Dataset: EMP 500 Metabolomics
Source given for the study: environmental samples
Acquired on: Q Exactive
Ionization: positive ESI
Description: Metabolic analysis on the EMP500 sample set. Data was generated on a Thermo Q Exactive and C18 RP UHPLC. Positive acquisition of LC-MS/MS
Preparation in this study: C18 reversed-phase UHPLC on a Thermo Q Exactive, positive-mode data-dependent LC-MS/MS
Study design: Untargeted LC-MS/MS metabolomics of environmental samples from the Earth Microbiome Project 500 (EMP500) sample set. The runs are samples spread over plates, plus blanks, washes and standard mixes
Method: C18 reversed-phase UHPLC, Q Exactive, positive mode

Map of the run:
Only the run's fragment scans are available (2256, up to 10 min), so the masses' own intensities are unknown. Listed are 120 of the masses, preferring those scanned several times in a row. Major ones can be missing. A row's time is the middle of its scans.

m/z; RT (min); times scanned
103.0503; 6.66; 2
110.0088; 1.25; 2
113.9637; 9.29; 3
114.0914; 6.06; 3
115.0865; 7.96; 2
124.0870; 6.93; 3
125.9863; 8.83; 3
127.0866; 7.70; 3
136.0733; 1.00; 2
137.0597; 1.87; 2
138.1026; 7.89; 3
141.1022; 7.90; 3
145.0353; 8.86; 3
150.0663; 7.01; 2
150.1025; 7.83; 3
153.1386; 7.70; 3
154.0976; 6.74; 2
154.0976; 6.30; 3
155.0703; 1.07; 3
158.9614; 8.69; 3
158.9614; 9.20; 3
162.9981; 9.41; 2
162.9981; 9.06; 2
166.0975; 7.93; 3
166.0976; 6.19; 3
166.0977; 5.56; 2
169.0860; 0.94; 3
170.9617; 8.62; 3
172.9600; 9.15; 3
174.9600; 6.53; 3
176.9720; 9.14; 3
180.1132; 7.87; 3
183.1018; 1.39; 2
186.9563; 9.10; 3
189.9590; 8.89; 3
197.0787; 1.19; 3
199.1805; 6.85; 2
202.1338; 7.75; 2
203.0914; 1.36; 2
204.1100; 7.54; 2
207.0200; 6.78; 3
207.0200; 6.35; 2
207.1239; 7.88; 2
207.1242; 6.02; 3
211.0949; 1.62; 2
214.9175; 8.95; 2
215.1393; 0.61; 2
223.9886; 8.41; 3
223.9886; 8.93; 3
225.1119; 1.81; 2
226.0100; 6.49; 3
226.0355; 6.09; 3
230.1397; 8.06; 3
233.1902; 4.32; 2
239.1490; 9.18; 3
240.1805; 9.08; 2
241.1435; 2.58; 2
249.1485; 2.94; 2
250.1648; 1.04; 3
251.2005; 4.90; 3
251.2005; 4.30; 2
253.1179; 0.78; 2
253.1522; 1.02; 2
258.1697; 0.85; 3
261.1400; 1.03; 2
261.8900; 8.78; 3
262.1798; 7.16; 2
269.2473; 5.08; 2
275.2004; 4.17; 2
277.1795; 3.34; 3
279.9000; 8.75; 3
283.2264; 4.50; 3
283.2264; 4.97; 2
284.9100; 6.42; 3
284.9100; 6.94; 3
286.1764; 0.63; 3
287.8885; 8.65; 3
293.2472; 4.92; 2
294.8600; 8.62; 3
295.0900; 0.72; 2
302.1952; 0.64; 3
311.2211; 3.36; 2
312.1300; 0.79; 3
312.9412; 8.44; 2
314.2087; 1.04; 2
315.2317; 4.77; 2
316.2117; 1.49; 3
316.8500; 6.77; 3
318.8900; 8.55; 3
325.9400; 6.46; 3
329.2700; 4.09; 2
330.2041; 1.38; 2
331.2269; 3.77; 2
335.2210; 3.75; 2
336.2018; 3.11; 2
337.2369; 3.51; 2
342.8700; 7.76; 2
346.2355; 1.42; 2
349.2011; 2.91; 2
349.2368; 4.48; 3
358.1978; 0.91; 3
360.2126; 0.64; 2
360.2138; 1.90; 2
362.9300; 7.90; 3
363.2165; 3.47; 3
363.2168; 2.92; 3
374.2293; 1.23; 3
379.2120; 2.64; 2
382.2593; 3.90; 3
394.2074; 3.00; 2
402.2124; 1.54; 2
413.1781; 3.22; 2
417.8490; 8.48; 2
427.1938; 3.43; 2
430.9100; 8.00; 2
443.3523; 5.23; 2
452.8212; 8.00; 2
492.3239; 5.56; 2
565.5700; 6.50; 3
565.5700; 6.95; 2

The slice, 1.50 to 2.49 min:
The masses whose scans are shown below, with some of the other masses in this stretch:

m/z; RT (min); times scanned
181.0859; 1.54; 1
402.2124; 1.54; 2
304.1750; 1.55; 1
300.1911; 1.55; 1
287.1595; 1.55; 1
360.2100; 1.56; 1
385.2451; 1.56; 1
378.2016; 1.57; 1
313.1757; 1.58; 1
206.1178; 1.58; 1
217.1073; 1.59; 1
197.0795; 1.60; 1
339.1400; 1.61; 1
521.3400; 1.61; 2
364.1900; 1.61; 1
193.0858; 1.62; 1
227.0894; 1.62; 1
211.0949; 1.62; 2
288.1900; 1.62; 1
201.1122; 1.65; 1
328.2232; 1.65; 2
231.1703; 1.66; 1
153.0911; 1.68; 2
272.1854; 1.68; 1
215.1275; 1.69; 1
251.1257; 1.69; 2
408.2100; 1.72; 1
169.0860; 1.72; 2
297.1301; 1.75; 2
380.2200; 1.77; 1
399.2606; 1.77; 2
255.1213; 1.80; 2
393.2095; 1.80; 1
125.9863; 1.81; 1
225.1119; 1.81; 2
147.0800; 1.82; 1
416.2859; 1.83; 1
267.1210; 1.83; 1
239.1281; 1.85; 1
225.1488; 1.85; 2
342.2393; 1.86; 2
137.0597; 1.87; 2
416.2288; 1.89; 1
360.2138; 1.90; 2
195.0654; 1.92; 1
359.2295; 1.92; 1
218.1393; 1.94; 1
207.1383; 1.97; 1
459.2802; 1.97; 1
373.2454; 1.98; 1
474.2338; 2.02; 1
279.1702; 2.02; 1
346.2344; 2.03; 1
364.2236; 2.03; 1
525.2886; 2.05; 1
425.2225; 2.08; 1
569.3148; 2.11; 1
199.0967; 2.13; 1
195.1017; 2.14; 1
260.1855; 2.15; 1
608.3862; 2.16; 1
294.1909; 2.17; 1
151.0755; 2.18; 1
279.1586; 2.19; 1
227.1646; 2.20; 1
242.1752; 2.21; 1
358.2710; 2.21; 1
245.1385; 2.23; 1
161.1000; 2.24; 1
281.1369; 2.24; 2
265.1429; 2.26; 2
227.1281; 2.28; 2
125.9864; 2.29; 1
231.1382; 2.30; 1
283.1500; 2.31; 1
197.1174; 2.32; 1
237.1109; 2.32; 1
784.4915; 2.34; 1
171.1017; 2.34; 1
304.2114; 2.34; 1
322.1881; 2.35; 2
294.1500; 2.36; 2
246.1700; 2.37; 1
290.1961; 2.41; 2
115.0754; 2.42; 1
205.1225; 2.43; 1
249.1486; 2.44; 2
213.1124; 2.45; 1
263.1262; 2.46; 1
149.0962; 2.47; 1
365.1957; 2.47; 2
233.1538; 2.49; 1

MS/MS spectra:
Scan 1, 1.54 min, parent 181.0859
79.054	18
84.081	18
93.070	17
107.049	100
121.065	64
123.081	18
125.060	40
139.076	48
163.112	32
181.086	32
Losses from the precursor: C2H2O to 139.076, C2H4O2 to 121.065. Small ions: 93.070 C7H9+, 79.054 C6H7+.

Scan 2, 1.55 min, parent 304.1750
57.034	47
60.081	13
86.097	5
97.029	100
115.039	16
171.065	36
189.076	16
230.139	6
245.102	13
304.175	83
Composition C14H26NO6+; not identified further.
Assigned peaks: 304.175 precursor | 245.102 C11H17O6+ | 230.139 C11H20NO4+ | 189.076 C8H13O5+ | 171.065 C8H11O4+ | 115.039 C5H7O3+ | 97.029 C5H5O2+ | 86.097 C5H12N+ | 60.081 C3H10N+ | 57.034 C3H5O+

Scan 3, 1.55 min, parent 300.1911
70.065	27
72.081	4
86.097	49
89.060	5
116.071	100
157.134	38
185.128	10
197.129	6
C14H26N3O4+; most likely C14H25N3O4 as [M+H]+. No structure assigned.
Assigned peaks: 197.129 C10H17N2O2+ | 185.128 C9H17N2O2+ | 157.134 C8H17N2O+ | 116.071 C5H10NO2+ | 86.097 C5H12N+ | 72.081 C4H10N+ | 70.065 C4H8N+
Candidates for C14H25N3O4 [M+H]+, with the chance of each: Ala-Ile-Pro, CCC(C)C(NC(=O)C(C)N)C(=O)N1CCCC1C(=O)O, p=11% | Ala-Leu-Pro, CC(C)CC(NC(=O)C(C)N)C(=O)N1CCCC1C(=O)O, p=9% | something else, p=80%

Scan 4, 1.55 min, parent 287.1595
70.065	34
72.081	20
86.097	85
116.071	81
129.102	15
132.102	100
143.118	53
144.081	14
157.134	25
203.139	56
Tentative composition C13H23N2O5+.
Assigned peaks: 203.139 C9H19N2O3+ | 157.134 C8H17N2O+ | 144.081 C10H10N+ | 143.118 C7H15N2O+ | 132.102 C6H14NO2+ | 129.102 C6H13N2O+ | 116.071 C5H10NO2+ | 86.097 C5H12N+ | 72.081 C4H10N+ | 70.065 C4H8N+

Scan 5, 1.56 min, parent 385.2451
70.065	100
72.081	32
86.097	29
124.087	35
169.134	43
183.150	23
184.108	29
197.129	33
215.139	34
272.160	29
C18H33N4O5+; most likely C18H32N4O5 as [M+H]+. No structure assigned. Likely class: Polypeptides.
Assigned peaks: 272.160 C12H22N3O4+ | 215.139 C10H19N2O3+ | 197.129 C10H17N2O2+ | 184.108 C8H14N3O2+ | 183.150 C10H19N2O+ | 169.134 C9H17N2O+ | 124.087 C6H10N3+ | 86.097 C5H12N+ | 72.081 C4H10N+ | 70.065 C4H8N+

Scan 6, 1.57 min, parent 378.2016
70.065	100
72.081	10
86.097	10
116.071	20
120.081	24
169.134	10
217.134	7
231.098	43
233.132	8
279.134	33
C19H28N3O5+; most likely C19H27N3O5 as [M+H]+. No structure assigned. This scan alone may not settle the call.
Assigned peaks: 279.134 C14H19N2O4+ | 233.132 C18H17+ | 231.098 C9H15N2O5+ | 217.134 C13H17N2O+ | 169.134 C9H17N2O+ | 120.081 C8H10N+ | 116.071 C5H10NO2+ | 86.097 C5H12N+ | 72.081 C4H10N+ | 70.065 C4H8N+
Candidates for C19H27N3O5 [M+H]+, with the chance of each: Val-Tyr-Pro, CC(C)C(N)C(=O)NC(Cc1ccc(O)cc1)C(=O)N1CCCC1C(=O)O, p=22% | Tyr-Val-Pro, CC(C)C(NC(=O)C(N)Cc1ccc(O)cc1)C(=O)N1CCCC1C(=O)O, p=16% | something else, p=62%

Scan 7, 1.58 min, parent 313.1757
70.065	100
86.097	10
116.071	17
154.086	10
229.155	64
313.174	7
Tentative composition C15H25N2O5+. This ion alone may not settle the call.
Assigned peaks: 313.174 precursor | 229.155 C11H21N2O3+ | 154.086 C8H12NO2+ | 116.071 C5H10NO2+ | 86.097 C5H12N+ | 70.065 C4H8N+

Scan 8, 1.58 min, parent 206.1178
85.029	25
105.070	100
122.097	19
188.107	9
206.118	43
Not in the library, but it fragments like C3 1 N-Acyl 2-phenylethylamine (C=CC(=O)NCCc1ccccc1) offset by +30.0106 = +CH2O. That gives C12H15NO2 ([M+H]+). The formula is firmer than the structure.
Assigned peaks: 206.118 precursor | 188.107 C12H14NO+ | 122.097 C8H12N+ | 105.070 C8H9+

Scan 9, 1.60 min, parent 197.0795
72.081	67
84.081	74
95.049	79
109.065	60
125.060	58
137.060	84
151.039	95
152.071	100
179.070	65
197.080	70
Losses from the precursor: H2O to 179.070.

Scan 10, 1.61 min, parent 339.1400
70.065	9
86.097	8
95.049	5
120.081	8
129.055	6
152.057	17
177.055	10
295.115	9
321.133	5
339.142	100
Small ions: 120.081 C8H10N+, 86.097 C5H12N+, 70.065 C4H8N+.

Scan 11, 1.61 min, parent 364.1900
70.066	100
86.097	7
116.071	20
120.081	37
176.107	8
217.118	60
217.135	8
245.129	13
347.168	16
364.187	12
Tentative composition C18H26N3O5+.
Assigned peaks: 364.187 precursor | 245.129 C14H17N2O2+ | 217.135 C13H17N2O+ | 217.118 C9H17N2O4+ | 176.107 C11H14NO+ | 120.081 C8H10N+ | 116.071 C5H10NO2+ | 86.097 C5H12N+ | 70.066 C4H8N+

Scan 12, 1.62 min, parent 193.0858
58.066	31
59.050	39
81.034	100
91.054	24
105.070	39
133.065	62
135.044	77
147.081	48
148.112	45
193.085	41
Losses from the precursor: CH2O2 to 147.081, C2H4O2 to 133.065. Small ions: 105.070 C8H9+, 91.054 C7H7+, 59.050 C3H7O+, 58.066 C3H8N+.

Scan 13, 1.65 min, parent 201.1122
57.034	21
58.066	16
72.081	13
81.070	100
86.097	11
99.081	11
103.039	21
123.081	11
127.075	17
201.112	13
Small ions: 103.039 C4H7O3+, 81.070 C6H9+, 72.081 C4H10N+, 58.066 C3H8N+, 57.034 C3H5O+.

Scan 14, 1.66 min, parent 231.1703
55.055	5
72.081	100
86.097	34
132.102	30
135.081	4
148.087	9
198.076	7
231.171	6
C11H23N2O3+; most likely C11H22N2O3 as [M+H]+. No structure assigned.
Assigned peaks: 231.171 precursor | 135.081 C9H11O+ | 132.102 C6H14NO2+ | 86.097 C5H12N+ | 72.081 C4H10N+ | 55.055 C4H7+
Candidates for C11H22N2O3 [M+H]+, with the chance of each: Valylleucine, CC(C)CC(NC(=O)C(N)C(C)C)C(=O)O, p=8% | ValylIsoleucine, CCC(C)C(NC(=O)C(N)C(C)C)C(=O)O, p=5% | something else, p=87%

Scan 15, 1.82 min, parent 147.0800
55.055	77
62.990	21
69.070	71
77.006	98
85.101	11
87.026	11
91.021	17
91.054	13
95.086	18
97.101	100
Small ions: 97.101 C7H13+, 95.086 C7H11+, 91.054 C7H7+, 85.101 C6H13+, 69.070 C5H9+, 55.055 C4H7+.

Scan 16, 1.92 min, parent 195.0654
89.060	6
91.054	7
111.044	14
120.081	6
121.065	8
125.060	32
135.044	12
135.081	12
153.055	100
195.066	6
[M+H]+ of C10H10O4; a weak lead is Vanillin acetate, COc1cc(C=O)ccc1OC(C)=O or something close to it.
Assigned peaks: 195.066 precursor | 153.055 C8H9O3+ | 135.044 C8H7O2+ | 125.060 C7H9O2+ | 121.065 C8H9O+ | 111.044 C6H7O2+ | 91.054 C7H7+
Candidates for C10H10O4 [M+H]+, with the chance of each: Vanillin acetate, COc1cc(C=O)ccc1OC(C)=O, p=36% | (5-formyl-2-methoxyphenyl) acetate, COc1ccc(C=O)cc1OC(C)=O, p=7% | something else, p=57%

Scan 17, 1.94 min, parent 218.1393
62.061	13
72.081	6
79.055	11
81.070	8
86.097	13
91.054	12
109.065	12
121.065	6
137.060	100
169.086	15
Tentative composition C10H20NO4+.
Assigned peaks: 169.086 C9H13O3+ | 137.060 C8H9O2+ | 121.065 C8H9O+ | 109.065 C7H9O+ | 91.054 C7H7+ | 81.070 C6H9+ | 79.055 C6H7+

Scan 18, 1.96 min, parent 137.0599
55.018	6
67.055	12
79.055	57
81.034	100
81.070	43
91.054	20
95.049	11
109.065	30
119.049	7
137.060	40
Composition C8H9O2+; not identified further.
Assigned peaks: 137.060 precursor | 119.049 C8H7O+ | 109.065 C7H9O+ | 95.049 C6H7O+ | 91.054 C7H7+ | 81.070 C6H9+ | 81.034 C5H5O+ | 79.055 C6H7+ | 67.055 C5H7+ | 55.018 C3H3O+

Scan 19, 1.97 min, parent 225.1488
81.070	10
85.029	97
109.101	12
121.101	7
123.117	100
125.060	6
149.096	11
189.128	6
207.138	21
Composition C13H21O3+; not identified further.
Assigned peaks: 207.138 C13H19O2+ | 189.128 C13H17O+ | 149.096 C10H13O+ | 125.060 C7H9O2+ | 123.117 C9H15+ | 121.101 C9H13+ | 109.101 C8H13+ | 85.029 C4H5O2+ | 81.070 C6H9+

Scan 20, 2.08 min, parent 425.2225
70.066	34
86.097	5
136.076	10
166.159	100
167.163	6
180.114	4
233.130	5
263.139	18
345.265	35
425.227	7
Losses from the precursor: SO3 to 345.265. Small ions: 166.159 C11H20N+, 70.066 C4H8N+.

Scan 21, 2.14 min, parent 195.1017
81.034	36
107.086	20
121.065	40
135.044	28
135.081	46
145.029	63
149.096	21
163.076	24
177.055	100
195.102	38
C11H15O3+; most likely C11H14O3 as [M+H]+. No structure assigned.
Assigned peaks: 195.102 precursor | 163.076 C10H11O2+ | 149.096 C10H13O+ | 135.081 C9H11O+ | 135.044 C8H7O2+ | 121.065 C8H9O+ | 107.086 C8H11+ | 81.034 C5H5O+

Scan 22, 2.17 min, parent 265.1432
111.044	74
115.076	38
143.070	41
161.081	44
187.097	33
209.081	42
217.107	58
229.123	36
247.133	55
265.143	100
Losses from the precursor: H2O to 247.133, 2 H2O to 229.123, C4H8 to 209.081, C6H6 to 187.097.

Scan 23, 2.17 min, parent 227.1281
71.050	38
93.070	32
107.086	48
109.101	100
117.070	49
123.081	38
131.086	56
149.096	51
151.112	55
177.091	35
Small ions: 109.101 C8H13+, 107.086 C8H11+, 93.070 C7H9+.

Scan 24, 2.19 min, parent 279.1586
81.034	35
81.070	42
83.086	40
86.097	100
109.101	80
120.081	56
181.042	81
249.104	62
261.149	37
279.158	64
Losses from the precursor: H2O to 261.149. Small ions: 120.081 C8H10N+, 109.101 C8H13+, 86.097 C5H12N+, 83.086 C6H11+, 81.070 C6H9+.

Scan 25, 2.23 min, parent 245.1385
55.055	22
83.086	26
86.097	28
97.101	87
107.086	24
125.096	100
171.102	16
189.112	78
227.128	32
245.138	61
Best formula C12H20O5 as [M+H]+; not identified further.
Assigned peaks: 245.138 precursor | 227.128 C12H19O4+ | 189.112 C9H17O4+ | 171.102 C9H15O3+ | 125.096 C8H13O+ | 107.086 C8H11+ | 97.101 C7H13+ | 83.086 C6H11+ | 55.055 C4H7+

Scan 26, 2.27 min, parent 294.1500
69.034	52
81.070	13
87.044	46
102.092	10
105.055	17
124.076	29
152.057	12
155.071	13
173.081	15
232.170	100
Small ions: 105.055 C4H9O3+, 87.044 C4H7O2+, 81.070 C6H9+, 69.034 C4H5O+.

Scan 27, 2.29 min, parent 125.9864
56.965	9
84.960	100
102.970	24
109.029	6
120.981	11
Probably not a sample metabolite as such: calcium adduct ion, CaC3H4NO2+.

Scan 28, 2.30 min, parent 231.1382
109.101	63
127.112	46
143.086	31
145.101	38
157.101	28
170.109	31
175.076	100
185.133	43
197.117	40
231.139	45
Losses from the precursor: CH2O2 to 185.133, C4H8 to 175.076. Small ions: 157.101 C12H13+, 145.101 C11H13+, 143.086 C11H11+, 109.101 C8H13+.

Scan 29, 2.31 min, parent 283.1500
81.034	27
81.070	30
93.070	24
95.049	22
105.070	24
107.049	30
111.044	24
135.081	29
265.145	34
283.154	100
Tentative composition C13H24NaO5+. This ion alone may not settle the call.
Assigned peaks: 283.154 precursor | 135.081 C9H11O+ | 111.044 C6H7O2+ | 107.049 C7H7O+ | 105.070 C8H9+ | 95.049 C6H7O+ | 93.070 C7H9+ | 81.070 C6H9+ | 81.034 C5H5O+

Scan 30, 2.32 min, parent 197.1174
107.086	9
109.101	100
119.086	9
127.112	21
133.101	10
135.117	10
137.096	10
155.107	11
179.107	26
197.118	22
Composition C11H17O3+; not identified further.
Assigned peaks: 197.118 precursor | 179.107 C11H15O2+ | 155.107 C9H15O2+ | 137.096 C9H13O+ | 135.117 C10H15+ | 133.101 C10H13+ | 127.112 C8H15O+ | 119.086 C9H11+ | 109.101 C8H13+ | 107.086 C8H11+

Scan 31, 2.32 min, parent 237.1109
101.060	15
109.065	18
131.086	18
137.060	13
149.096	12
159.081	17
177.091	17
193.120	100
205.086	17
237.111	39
Tentative composition C13H17O4+. This scan alone may not settle the call.
Assigned peaks: 237.111 precursor | 205.086 C12H13O3+ | 177.091 C11H13O2+ | 159.081 C11H11O+ | 149.096 C10H13O+ | 137.060 C8H9O2+ | 131.086 C10H11+ | 109.065 C7H9O+ | 101.060 C5H9O2+

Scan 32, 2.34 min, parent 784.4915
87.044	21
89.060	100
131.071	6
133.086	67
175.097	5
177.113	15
[M+NH4]+ of C34H70O18, probably HO-PEG17-OH, OCCOCCOCCOCCOCCOCCOCCOCCOCCOCCOCCOCCOCCOCCOCCOCCOCCO. Likely class: Organooxygen compounds.
Assigned peaks: 177.113 C8H17O4+ | 175.097 C8H15O4+ | 133.086 C6H13O3+ | 131.071 C6H11O3+ | 89.060 C4H9O2+ | 87.044 C4H7O2+
Candidates for C34H70O18 [M+NH4]+, with the chance of each: HO-PEG17-OH, OCCOCCOCCOCCOCCOCCOCCOCCOCCOCCOCCOCCOCCOCCOCCOCCOCCO, p=87% | something else, p=13%

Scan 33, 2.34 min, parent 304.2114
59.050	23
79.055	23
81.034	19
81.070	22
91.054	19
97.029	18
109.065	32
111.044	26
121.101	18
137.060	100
Tentative composition C15H30NO5+. This scan alone may not settle the call.
Assigned peaks: 137.060 C8H9O2+ | 121.101 C9H13+ | 111.044 C6H7O2+ | 109.065 C7H9O+ | 97.029 C5H5O2+ | 91.054 C7H7+ | 81.070 C6H9+ | 81.034 C5H5O+ | 79.055 C6H7+ | 59.050 C3H7O+

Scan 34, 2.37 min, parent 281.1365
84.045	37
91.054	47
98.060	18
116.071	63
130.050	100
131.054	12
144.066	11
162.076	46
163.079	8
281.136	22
Tentative composition C13H22NaO5+. This ion alone may not settle the call. Much of the strong signal is not assigned to this ion.

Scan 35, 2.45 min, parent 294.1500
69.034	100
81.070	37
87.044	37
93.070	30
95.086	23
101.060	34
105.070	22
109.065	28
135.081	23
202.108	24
Ranked ion formulas (unconfirmed): C19H20NO2+ 0.26. Small ions: 105.070 C8H9+, 95.086 C7H11+, 93.070 C7H9+, 87.044 C4H7O2+, 81.070 C6H9+, 69.034 C4H5O+.

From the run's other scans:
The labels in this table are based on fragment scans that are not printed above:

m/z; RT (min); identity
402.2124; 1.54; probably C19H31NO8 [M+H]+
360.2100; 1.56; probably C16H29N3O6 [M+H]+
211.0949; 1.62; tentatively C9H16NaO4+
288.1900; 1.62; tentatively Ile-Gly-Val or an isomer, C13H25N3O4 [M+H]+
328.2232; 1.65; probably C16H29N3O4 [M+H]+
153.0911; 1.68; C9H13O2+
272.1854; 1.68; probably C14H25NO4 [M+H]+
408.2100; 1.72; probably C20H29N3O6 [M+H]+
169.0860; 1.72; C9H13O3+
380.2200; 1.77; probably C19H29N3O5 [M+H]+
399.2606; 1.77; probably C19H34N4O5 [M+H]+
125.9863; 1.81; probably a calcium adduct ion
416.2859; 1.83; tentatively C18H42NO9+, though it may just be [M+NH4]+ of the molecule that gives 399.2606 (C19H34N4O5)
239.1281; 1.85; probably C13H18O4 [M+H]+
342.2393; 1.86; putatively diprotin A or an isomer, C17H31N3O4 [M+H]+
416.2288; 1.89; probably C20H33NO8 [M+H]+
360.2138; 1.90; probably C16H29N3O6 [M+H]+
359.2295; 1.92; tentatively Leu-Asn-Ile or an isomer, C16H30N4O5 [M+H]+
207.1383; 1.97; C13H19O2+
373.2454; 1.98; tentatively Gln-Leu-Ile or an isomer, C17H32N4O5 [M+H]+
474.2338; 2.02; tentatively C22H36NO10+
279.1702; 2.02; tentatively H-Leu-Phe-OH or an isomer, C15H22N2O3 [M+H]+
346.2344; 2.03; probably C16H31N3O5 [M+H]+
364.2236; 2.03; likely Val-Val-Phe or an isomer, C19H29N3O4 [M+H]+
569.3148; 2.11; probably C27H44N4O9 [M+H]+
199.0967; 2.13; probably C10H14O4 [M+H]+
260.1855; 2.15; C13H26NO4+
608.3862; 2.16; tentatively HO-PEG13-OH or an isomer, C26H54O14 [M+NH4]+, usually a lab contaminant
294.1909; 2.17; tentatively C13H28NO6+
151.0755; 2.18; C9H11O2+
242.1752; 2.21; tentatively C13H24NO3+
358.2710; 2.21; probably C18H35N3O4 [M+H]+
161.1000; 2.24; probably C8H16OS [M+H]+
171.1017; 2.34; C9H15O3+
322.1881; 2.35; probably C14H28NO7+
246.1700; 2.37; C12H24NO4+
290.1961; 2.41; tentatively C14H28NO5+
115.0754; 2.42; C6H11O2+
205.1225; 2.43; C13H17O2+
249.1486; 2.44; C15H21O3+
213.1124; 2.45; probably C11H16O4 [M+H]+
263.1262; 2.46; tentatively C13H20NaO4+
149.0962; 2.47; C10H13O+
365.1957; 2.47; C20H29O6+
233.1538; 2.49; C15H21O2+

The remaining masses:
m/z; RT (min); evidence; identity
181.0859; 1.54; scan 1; unlabelled
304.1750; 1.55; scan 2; C14H26NO6+
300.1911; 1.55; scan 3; probably C14H25N3O4 [M+H]+
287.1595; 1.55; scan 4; tentatively C13H23N2O5+
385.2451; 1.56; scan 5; probably C18H32N4O5 [M+H]+
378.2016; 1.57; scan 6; probably C19H27N3O5 [M+H]+
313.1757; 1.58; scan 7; tentatively C15H25N2O5+
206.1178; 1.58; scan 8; probably C12H15NO2 [M+H]+
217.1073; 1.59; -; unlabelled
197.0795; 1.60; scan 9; unlabelled
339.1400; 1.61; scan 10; unlabelled
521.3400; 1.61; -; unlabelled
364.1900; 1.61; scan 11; tentatively C18H26N3O5+
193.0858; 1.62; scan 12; unlabelled
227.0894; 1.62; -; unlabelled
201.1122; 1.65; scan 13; unlabelled
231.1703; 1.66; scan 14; probably C11H22N2O3 [M+H]+
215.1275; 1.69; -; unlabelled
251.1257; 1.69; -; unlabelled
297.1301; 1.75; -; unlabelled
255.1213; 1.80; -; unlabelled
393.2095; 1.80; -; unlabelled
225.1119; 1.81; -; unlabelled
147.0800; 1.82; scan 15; unlabelled
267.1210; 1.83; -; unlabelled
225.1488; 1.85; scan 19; C13H21O3+
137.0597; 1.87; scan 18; C8H9O2+
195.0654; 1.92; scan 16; tentatively Vanillin acetate or an isomer, C10H10O4 [M+H]+
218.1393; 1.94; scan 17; tentatively C10H20NO4+
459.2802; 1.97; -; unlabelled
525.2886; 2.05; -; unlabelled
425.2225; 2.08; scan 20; unlabelled
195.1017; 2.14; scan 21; probably C11H14O3 [M+H]+
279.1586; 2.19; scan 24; unlabelled
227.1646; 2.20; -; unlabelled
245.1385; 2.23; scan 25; probably C12H20O5 [M+H]+
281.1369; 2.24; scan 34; tentatively C13H22NaO5+ (the spectrum may be mixed)
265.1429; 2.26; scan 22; unlabelled
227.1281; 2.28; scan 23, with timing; probably [M+H-H2O]+ of the molecule that gives 245.1385 (C12H20O5)
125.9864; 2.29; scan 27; probably a calcium adduct ion
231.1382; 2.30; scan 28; unlabelled
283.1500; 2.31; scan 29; tentatively C13H24NaO5+
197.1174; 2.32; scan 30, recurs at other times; C11H17O3+ (perhaps background, or a peak's tail)
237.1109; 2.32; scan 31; tentatively C13H17O4+
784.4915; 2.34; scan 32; likely HO-PEG17-OH, C34H70O18 [M+NH4]+, usually a lab contaminant
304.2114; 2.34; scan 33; tentatively C15H30NO5+
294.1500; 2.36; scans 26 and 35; unlabelled

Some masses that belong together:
- At 2.23 min, 2 masses probably come from one molecule, C12H20O5: 245.1385 [M+H]+ and 227.1281 [M+H-H2O]+.